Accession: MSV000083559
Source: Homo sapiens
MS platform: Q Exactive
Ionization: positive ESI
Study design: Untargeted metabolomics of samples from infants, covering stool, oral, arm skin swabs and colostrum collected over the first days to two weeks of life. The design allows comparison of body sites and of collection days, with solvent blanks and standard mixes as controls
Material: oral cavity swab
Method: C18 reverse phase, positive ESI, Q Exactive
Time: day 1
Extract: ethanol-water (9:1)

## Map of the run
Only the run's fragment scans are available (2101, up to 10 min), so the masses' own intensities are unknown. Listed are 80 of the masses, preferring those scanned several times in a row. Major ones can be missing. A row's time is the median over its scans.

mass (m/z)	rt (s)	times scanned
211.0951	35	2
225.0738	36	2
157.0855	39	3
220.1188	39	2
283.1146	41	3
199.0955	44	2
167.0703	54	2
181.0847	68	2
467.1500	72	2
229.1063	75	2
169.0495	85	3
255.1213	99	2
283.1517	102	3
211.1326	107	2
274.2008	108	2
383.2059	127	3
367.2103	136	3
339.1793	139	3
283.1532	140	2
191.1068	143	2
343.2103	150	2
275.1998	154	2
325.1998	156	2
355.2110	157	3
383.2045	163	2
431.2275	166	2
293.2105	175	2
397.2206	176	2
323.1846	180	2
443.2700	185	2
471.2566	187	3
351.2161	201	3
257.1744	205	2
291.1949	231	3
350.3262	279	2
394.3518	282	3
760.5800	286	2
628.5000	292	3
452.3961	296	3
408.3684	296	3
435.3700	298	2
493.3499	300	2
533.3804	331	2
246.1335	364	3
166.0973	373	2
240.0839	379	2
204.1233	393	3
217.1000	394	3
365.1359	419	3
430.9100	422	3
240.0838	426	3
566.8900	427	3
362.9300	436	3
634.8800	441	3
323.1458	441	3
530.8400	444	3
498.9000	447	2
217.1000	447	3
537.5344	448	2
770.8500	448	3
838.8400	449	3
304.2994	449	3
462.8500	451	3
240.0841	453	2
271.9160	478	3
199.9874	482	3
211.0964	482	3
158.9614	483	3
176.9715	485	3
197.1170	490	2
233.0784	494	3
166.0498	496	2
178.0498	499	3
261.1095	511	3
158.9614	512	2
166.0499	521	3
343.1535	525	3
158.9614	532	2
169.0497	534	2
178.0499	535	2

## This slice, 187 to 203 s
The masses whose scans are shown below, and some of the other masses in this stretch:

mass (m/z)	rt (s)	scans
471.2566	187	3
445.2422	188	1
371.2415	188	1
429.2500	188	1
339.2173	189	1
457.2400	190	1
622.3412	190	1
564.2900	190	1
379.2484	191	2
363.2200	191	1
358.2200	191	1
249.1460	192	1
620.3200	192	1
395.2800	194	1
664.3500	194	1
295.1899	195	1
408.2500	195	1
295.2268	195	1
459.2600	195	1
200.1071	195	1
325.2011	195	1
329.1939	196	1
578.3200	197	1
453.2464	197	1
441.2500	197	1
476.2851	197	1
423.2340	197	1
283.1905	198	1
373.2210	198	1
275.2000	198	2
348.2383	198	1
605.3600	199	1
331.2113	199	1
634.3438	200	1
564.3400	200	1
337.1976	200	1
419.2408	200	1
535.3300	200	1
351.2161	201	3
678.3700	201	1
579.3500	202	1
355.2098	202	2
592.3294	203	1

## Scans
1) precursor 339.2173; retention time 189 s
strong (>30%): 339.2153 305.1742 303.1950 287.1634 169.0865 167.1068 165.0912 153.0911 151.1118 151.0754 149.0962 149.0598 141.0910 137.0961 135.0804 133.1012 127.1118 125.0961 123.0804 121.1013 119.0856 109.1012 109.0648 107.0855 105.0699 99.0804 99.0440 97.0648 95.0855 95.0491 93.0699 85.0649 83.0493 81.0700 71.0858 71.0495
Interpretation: Tentative composition C19H31O5+. (p = 0.60).
Peaks:
  339.2153 = C19H31O5+ (precursor)
  305.1742 = C18H25O4+
  303.1950 = C19H27O3+
  287.1634 = C18H23O3+
  169.0865 = C9H13O3+
  167.1068 = C10H15O2+
  165.0912 = C10H13O2+
  153.0911 = C9H13O2+
  151.1118 = C10H15O+
  151.0754 = C9H11O2+
  149.0598 = C9H9O2+
  141.0910 = C8H13O2+
  137.0961 = C9H13O+
  127.1118 = C8H15O+
  119.0856 = C9H11+
  109.1012 = C8H13+
  109.0648 = C7H9O+
  107.0855 = C8H11+
  105.0699 = C8H9+
  99.0804 = C6H11O+
  99.0440 = C5H7O2+
  97.0648 = C6H9O+
  95.0855 = C7H11+
  95.0491 = C6H7O+
  93.0699 = C7H9+
  85.0649 = C5H9O+
  83.0493 = C5H7O+
  81.0700 = C6H9+
  71.0858 = C5H11+
  71.0495 = C4H7O+

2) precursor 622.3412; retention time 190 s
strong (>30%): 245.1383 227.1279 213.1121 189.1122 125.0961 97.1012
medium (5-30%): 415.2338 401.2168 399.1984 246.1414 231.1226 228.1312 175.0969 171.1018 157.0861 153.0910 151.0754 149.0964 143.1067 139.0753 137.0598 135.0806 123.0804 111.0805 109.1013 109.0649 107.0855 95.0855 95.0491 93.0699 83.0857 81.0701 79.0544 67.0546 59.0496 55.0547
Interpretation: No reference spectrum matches. Formula: undetermined. Fragments with one fitting formula: 109.1013 C8H13+, 107.0855 C8H11+, 97.1012 C7H13+, 95.0855 C7H11+, 93.0699 C7H9+, 83.0857 C6H11+, 81.0701 C6H9+, 79.0544 C6H7+, 67.0546 C5H7+, 59.0496 C3H7O+, 55.0547 C4H7+.

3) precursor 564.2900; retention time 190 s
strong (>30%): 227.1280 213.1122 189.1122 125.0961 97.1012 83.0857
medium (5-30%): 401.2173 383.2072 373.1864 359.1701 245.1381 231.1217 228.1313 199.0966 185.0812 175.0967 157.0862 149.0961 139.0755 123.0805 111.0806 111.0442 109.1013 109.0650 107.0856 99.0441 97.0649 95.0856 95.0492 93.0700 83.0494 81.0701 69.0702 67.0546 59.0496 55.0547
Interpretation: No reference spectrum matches. Formula: undetermined. Fragments with one fitting formula: 157.0862 C8H13O3+, 109.1013 C8H13+, 109.0650 C7H9O+, 107.0856 C8H11+, 97.1012 C7H13+, 95.0856 C7H11+, 93.0700 C7H9+, 83.0857 C6H11+, 83.0494 C5H7O+, 81.0701 C6H9+, 69.0702 C5H9+, 67.0546 C5H7+, 59.0496 C3H7O+, 55.0547 C4H7+.

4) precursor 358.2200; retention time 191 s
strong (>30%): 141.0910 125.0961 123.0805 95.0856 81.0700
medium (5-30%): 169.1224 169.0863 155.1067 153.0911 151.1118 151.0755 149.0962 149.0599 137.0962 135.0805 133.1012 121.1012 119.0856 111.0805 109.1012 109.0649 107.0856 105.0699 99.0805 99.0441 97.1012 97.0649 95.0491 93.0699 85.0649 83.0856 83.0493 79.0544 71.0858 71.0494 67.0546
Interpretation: Ion C18H32NO6+, likely [M+NH4]+ of C18H28O6; structure open. (p = 0.95).
Peaks:
  169.1224 = C10H17O2+
  169.0863 = C9H13O3+
  155.1067 = C9H15O2+
  153.0911 = C9H13O2+
  151.1118 = C10H15O+
  151.0755 = C9H11O2+
  149.0599 = C9H9O2+
  141.0910 = C8H13O2+
  137.0962 = C9H13O+
  119.0856 = C9H11+
  111.0805 = C7H11O+
  109.1012 = C8H13+
  109.0649 = C7H9O+
  107.0856 = C8H11+
  105.0699 = C8H9+
  99.0805 = C6H11O+
  99.0441 = C5H7O2+
  97.1012 = C7H13+
  97.0649 = C6H9O+
  95.0856 = C7H11+
  95.0491 = C6H7O+
  93.0699 = C7H9+
  85.0649 = C5H9O+
  83.0856 = C6H11+
  83.0493 = C5H7O+
  81.0700 = C6H9+
  79.0544 = C6H7+
  71.0858 = C5H11+
  71.0494 = C4H7O+
  67.0546 = C5H7+

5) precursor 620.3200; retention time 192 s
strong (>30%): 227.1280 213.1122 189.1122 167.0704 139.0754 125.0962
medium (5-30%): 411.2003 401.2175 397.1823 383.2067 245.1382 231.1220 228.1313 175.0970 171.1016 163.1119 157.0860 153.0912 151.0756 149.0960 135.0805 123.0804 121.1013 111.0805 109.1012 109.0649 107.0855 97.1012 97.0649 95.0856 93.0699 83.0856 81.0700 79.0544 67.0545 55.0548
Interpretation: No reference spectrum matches. Formula candidates: C29H51NO11P+, score 0.23; C36H46NO8+, score 0.14. Fragments with one fitting formula: 109.1012 C8H13+, 107.0855 C8H11+, 97.1012 C7H13+, 95.0856 C7H11+, 93.0699 C7H9+, 83.0856 C6H11+, 81.0700 C6H9+, 79.0544 C6H7+, 67.0545 C5H7+, 55.0548 C4H7+.

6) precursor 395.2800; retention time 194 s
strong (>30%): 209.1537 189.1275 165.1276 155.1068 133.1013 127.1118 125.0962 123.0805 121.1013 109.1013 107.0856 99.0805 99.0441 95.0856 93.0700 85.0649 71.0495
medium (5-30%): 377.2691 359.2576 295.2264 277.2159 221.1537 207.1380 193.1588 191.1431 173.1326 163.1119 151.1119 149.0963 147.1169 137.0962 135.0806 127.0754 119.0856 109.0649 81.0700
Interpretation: The ion is C23H39O5+. (p = 0.98).
Peaks:
  377.2691 = C23H37O4+
  359.2576 = C23H35O3+
  295.2264 = C18H31O3+
  277.2159 = C18H29O2+
  221.1537 = C14H21O2+
  209.1537 = C13H21O2+
  207.1380 = C13H19O2+
  193.1588 = C13H21O+
  191.1431 = C13H19O+
  189.1275 = C13H17O+
  173.1326 = C13H17+
  165.1276 = C11H17O+
  163.1119 = C11H15O+
  155.1068 = C9H15O2+
  151.1119 = C10H15O+
  147.1169 = C11H15+
  137.0962 = C9H13O+
  127.1118 = C8H15O+
  127.0754 = C7H11O2+
  119.0856 = C9H11+
  109.1013 = C8H13+
  109.0649 = C7H9O+
  107.0856 = C8H11+
  99.0805 = C6H11O+
  99.0441 = C5H7O2+
  95.0856 = C7H11+
  93.0700 = C7H9+
  85.0649 = C5H9O+
  81.0700 = C6H9+
  71.0495 = C4H7O+

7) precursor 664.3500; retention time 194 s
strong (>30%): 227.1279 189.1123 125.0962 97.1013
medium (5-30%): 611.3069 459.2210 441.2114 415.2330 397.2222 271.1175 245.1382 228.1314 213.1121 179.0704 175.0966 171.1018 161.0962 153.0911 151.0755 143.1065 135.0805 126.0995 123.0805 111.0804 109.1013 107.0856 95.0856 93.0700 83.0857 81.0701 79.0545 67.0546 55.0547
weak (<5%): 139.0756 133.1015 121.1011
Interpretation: Tentative composition C31H54NO14+. (p = 0.59).
Peaks:
  611.3069 = C31H47O12+
  459.2210 = C22H35O10+
  441.2114 = C22H33O9+
  415.2330 = C21H35O8+
  397.2222 = C21H33O7+
  271.1175 = C13H19O6+
  245.1382 = C12H21O5+
  227.1279 = C12H19O4+
  213.1121 = C11H17O4+
  189.1123 = C9H17O4+
  179.0704 = C10H11O3+
  175.0966 = C8H15O4+
  171.1018 = C9H15O3+
  161.0962 = C11H13O+
  153.0911 = C9H13O2+
  151.0755 = C9H11O2+
  143.1065 = C8H15O2+
  139.0756 = C8H11O2+
  111.0804 = C7H11O+
  109.1013 = C8H13+
  107.0856 = C8H11+
  97.1013 = C7H13+
  95.0856 = C7H11+
  93.0700 = C7H9+
  83.0857 = C6H11+
  81.0701 = C6H9+
  79.0545 = C6H7+
  67.0546 = C5H7+
  55.0547 = C4H7+

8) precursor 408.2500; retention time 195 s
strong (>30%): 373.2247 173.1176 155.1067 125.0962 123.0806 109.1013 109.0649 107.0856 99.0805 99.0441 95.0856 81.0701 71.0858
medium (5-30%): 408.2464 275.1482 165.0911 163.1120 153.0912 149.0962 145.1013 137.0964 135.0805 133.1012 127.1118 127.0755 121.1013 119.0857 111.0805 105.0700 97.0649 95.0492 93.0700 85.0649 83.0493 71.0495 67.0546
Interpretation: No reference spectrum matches. Formula candidates: C19H39NO6P+, score 0.08. Fragments with one fitting formula: 173.1176 C9H17O3+, 163.1120 C11H15O+, 145.1013 C11H13+, 137.0964 C9H13O+, 119.0857 C9H11+, 109.1013 C8H13+, 107.0856 C8H11+, 105.0700 C8H9+, 95.0856 C7H11+, 93.0700 C7H9+, 81.0701 C6H9+, 71.0858 C5H11+, 71.0495 C4H7O+, 67.0546 C5H7+.

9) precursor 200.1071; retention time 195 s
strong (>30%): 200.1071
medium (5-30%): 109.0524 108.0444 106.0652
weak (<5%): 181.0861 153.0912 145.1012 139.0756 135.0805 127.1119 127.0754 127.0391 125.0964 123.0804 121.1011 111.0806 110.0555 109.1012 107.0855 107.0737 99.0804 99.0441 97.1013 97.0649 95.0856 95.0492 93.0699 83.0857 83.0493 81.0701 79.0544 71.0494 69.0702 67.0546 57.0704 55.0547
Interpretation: Ion C13H14NO+, likely [M+H]+ of C13H13NO; structure open. (p = 0.99). Class: Benzene and substituted derivatives.
Ranked candidates for C13H13NO [M+H]+:
  15% p-(p-Toluidino)phenol, Cc1ccc(Nc2ccc(O)cc2)cc1
  5% 4-(2-methylanilino)phenol, Cc1ccccc1Nc1ccc(O)cc1
  3% 4-(3-methylanilino)phenol, Cc1cccc(Nc2ccc(O)cc2)c1
  77% not listed
Peaks:
  200.1071 = C13H14NO+ (precursor)
  145.1012 = C11H13+
  111.0806 = C7H11O+
  109.0524 = C6H7NO+•
  108.0444 = C6H6NO+
  107.0855 = C8H11+
  107.0737 = C7H9N+•
  106.0652 = C7H8N+
  97.0649 = C6H9O+
  95.0856 = C7H11+
  95.0492 = C6H7O+
  93.0699 = C7H9+
  83.0493 = C5H7O+
  81.0701 = C6H9+
  79.0544 = C6H7+
  71.0494 = C4H7O+
  69.0702 = C5H9+
  67.0546 = C5H7+
  57.0704 = C4H9+
  55.0547 = C4H7+

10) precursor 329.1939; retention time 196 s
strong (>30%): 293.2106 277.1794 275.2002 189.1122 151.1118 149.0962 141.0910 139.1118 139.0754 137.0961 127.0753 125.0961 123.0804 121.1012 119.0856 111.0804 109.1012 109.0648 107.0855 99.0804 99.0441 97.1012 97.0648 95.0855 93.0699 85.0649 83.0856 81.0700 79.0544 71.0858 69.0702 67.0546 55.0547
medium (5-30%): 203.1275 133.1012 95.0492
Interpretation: Tentative composition C17H29O6+. This scan alone may not settle the call. (p = 0.69).
Peaks:
  203.1275 = C10H19O4+
  189.1122 = C9H17O4+
  151.1118 = C10H15O+
  141.0910 = C8H13O2+
  139.1118 = C9H15O+
  139.0754 = C8H11O2+
  137.0961 = C9H13O+
  127.0753 = C7H11O2+
  119.0856 = C9H11+
  111.0804 = C7H11O+
  109.1012 = C8H13+
  109.0648 = C7H9O+
  107.0855 = C8H11+
  99.0804 = C6H11O+
  99.0441 = C5H7O2+
  97.1012 = C7H13+
  97.0648 = C6H9O+
  95.0855 = C7H11+
  95.0492 = C6H7O+
  93.0699 = C7H9+
  85.0649 = C5H9O+
  83.0856 = C6H11+
  81.0700 = C6H9+
  79.0544 = C6H7+
  71.0858 = C5H11+
  69.0702 = C5H9+
  67.0546 = C5H7+
  55.0547 = C4H7+

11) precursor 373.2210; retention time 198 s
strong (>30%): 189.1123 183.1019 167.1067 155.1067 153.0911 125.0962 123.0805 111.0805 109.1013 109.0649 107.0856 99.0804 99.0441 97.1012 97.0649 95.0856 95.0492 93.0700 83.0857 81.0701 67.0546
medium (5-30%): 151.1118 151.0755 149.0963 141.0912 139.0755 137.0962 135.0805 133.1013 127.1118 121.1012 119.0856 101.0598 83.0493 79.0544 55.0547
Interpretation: Ion C19H33O7+, likely [M+H]+ of C19H32O7; structure open. This scan alone may not settle the call. (p = 0.77).
Peaks:
  189.1123 = C9H17O4+
  183.1019 = C10H15O3+
  167.1067 = C10H15O2+
  155.1067 = C9H15O2+
  153.0911 = C9H13O2+
  151.1118 = C10H15O+
  151.0755 = C9H11O2+
  141.0912 = C8H13O2+
  139.0755 = C8H11O2+
  137.0962 = C9H13O+
  127.1118 = C8H15O+
  119.0856 = C9H11+
  111.0805 = C7H11O+
  109.1013 = C8H13+
  109.0649 = C7H9O+
  107.0856 = C8H11+
  101.0598 = C5H9O2+
  99.0804 = C6H11O+
  99.0441 = C5H7O2+
  97.1012 = C7H13+
  97.0649 = C6H9O+
  95.0856 = C7H11+
  95.0492 = C6H7O+
  93.0700 = C7H9+
  83.0857 = C6H11+
  83.0493 = C5H7O+
  81.0701 = C6H9+
  79.0544 = C6H7+
  67.0546 = C5H7+
  55.0547 = C4H7+

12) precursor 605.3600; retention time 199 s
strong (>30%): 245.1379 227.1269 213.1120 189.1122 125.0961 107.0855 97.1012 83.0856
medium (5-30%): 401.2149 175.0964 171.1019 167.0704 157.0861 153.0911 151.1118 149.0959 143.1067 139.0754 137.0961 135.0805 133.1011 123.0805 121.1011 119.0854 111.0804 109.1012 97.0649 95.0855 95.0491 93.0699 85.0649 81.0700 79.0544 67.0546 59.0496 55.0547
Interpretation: Tentative composition C29H53N2O11+. Another ion of the same compound would help confirm this. (p = 0.55).
Peaks:
  245.1379 = C12H21O5+
  227.1269 = C12H19O4+
  213.1120 = C11H17O4+
  189.1122 = C9H17O4+
  175.0964 = C8H15O4+
  171.1019 = C9H15O3+
  167.0704 = C9H11O3+
  157.0861 = C8H13O3+
  153.0911 = C9H13O2+
  151.1118 = C10H15O+
  143.1067 = C8H15O2+
  139.0754 = C8H11O2+
  137.0961 = C9H13O+
  119.0854 = C9H11+
  111.0804 = C7H11O+
  109.1012 = C8H13+
  107.0855 = C8H11+
  97.1012 = C7H13+
  97.0649 = C6H9O+
  95.0855 = C7H11+
  95.0491 = C6H7O+
  93.0699 = C7H9+
  85.0649 = C5H9O+
  83.0856 = C6H11+
  81.0700 = C6H9+
  79.0544 = C6H7+
  67.0546 = C5H7+
  59.0496 = C3H7O+
  55.0547 = C4H7+

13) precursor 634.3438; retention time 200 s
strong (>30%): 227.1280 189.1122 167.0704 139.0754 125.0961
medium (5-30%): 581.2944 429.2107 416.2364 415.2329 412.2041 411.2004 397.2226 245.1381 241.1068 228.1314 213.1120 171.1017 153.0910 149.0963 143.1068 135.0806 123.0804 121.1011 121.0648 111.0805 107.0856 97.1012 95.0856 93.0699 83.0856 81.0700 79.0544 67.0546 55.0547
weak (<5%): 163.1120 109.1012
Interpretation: Tentative composition C30H52NO13+. (p = 0.69).
Peaks:
  581.2944 = C30H45O11+
  429.2107 = C21H33O9+
  415.2329 = C21H35O8+
  411.2004 = C21H31O8+
  397.2226 = C21H33O7+
  245.1381 = C12H21O5+
  241.1068 = C12H17O5+
  227.1280 = C12H19O4+
  213.1120 = C11H17O4+
  189.1122 = C9H17O4+
  171.1017 = C9H15O3+
  167.0704 = C9H11O3+
  153.0910 = C9H13O2+
  143.1068 = C8H15O2+
  139.0754 = C8H11O2+
  121.0648 = C8H9O+
  111.0805 = C7H11O+
  109.1012 = C8H13+
  107.0856 = C8H11+
  97.1012 = C7H13+
  95.0856 = C7H11+
  93.0699 = C7H9+
  83.0856 = C6H11+
  81.0700 = C6H9+
  79.0544 = C6H7+
  67.0546 = C5H7+
  55.0547 = C4H7+

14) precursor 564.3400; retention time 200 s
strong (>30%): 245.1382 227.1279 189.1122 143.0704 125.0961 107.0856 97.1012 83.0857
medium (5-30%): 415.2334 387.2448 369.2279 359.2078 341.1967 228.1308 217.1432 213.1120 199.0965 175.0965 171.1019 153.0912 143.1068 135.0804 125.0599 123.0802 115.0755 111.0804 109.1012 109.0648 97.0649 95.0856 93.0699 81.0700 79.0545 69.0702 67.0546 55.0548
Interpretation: Ion C27H50NO11+, likely [M+NH4]+ of C27H46O11; structure open. (p = 0.98).
Peaks:
  415.2334 = C21H35O8+
  369.2279 = C20H33O6+
  359.2078 = C18H31O7+
  341.1967 = C18H29O6+
  245.1382 = C12H21O5+
  227.1279 = C12H19O4+
  217.1432 = C11H21O4+
  213.1120 = C11H17O4+
  199.0965 = C10H15O4+
  189.1122 = C9H17O4+
  175.0965 = C8H15O4+
  171.1019 = C9H15O3+
  153.0912 = C9H13O2+
  143.1068 = C8H15O2+
  143.0704 = C7H11O3+
  125.0599 = C7H9O2+
  115.0755 = C6H11O2+
  111.0804 = C7H11O+
  109.1012 = C8H13+
  109.0648 = C7H9O+
  107.0856 = C8H11+
  97.1012 = C7H13+
  97.0649 = C6H9O+
  95.0856 = C7H11+
  93.0699 = C7H9+
  83.0857 = C6H11+
  81.0700 = C6H9+
  79.0545 = C6H7+
  69.0702 = C5H9+
  67.0546 = C5H7+
  55.0548 = C4H7+

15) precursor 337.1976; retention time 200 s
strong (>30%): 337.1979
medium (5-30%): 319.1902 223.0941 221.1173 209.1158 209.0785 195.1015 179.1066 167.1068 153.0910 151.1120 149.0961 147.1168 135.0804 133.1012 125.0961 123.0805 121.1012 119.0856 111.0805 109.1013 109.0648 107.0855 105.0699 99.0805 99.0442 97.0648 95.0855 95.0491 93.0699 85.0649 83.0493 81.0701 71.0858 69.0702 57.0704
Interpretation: Tentative composition C17H30NaO5+. Another ion of the same compound would help confirm this. (p = 0.89).
Peaks:
  337.1979 = C17H30NaO5+ (precursor)
  223.0941 = C10H16NaO4+
  209.1158 = C10H18NaO3+
  209.0785 = C9H14NaO4+
  195.1015 = C11H15O3+
  179.1066 = C11H15O2+
  167.1068 = C10H15O2+
  153.0910 = C9H13O2+
  151.1120 = C10H15O+
  147.1168 = C11H15+
  119.0856 = C9H11+
  111.0805 = C7H11O+
  109.1013 = C8H13+
  109.0648 = C7H9O+
  107.0855 = C8H11+
  105.0699 = C8H9+
  99.0805 = C6H11O+
  99.0442 = C5H7O2+
  97.0648 = C6H9O+
  95.0855 = C7H11+
  95.0491 = C6H7O+
  93.0699 = C7H9+
  85.0649 = C5H9O+
  83.0493 = C5H7O+
  81.0701 = C6H9+
  71.0858 = C5H11+
  69.0702 = C5H9+
  57.0704 = C4H9+

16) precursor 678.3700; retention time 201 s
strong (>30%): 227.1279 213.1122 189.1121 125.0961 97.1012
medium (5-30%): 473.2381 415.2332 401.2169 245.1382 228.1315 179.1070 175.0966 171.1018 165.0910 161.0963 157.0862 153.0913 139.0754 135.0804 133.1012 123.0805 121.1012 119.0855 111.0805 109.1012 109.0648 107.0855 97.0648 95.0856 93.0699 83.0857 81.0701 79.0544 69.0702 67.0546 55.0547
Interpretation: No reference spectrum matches. Formula candidates: C32H56NO14+, score 0.53. Top candidate: [M+NH4]+ of C32H52O14. If C32H56NO14+: peaks explained: 473.2381 C23H37O10+, 415.2332 C21H35O8+, 401.2169 C20H33O8+, 245.1382 C12H21O5+, 227.1279 C12H19O4+, 213.1122 C11H17O4+, 189.1121 C9H17O4+, 179.1070 C11H15O2+, 175.0966 C8H15O4+, 171.1018 C9H15O3+, 165.0910 C10H13O2+, 161.0963 C11H13O+, 157.0862 C8H13O3+, 153.0913 C9H13O2+, 139.0754 C8H11O2+, 119.0855 C9H11+, 111.0805 C7H11O+, 109.1012 C8H13+, 109.0648 C7H9O+, 107.0855 C8H11+, 97.1012 C7H13+, 97.0648 C6H9O+, 95.0856 C7H11+, 93.0699 C7H9+, 83.0857 C6H11+, 81.0701 C6H9+, 79.0544 C6H7+, 69.0702 C5H9+, 67.0546 C5H7+, 55.0547 C4H7+.

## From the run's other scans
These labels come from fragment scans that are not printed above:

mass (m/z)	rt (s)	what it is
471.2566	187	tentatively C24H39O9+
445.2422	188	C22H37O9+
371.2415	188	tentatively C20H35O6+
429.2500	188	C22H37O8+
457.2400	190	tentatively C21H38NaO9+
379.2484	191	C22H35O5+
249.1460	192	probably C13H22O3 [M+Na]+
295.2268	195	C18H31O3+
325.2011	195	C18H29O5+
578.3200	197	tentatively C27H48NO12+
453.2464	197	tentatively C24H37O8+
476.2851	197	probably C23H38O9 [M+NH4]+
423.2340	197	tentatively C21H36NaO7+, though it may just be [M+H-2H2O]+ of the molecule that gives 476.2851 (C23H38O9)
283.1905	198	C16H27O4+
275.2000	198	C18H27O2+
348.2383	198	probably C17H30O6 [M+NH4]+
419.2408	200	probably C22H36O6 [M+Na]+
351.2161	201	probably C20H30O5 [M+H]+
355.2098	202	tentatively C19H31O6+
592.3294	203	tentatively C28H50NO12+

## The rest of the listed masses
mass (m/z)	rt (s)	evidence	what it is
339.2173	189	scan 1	tentatively C19H31O5+
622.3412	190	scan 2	unknown
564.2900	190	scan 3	unknown
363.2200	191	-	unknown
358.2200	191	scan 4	probably C18H28O6 [M+NH4]+
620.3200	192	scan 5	unknown
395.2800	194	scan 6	C23H39O5+
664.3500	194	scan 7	tentatively C31H54NO14+
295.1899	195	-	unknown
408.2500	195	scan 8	unknown
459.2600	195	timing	probably [M+H]+ of the molecule that gives 476.2851 (C23H38O9)
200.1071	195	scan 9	probably C13H13NO [M+H]+
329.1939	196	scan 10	tentatively C17H29O6+
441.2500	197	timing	probably [M+H-H2O]+ of the molecule that gives 476.2851 (C23H38O9)
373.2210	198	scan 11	probably C19H32O7 [M+H]+
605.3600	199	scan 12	tentatively C29H53N2O11+
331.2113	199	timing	probably [M+H]+ of the molecule that gives 348.2383 (C17H30O6)
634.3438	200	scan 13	tentatively C30H52NO13+
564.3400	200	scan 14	probably C27H46O11 [M+NH4]+
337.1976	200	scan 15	tentatively C17H30NaO5+
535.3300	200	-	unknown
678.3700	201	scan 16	unknown
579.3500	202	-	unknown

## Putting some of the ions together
- At 197 s, 3 masses probably come from one molecule, C23H38O9: 476.2851 [M+NH4]+, 459.2600 [M+H]+ and 441.2500 [M+H-H2O]+.
- At 198 s, 2 masses probably come from one molecule, C17H30O6: 348.2383 [M+NH4]+ and 331.2113 [M+H]+.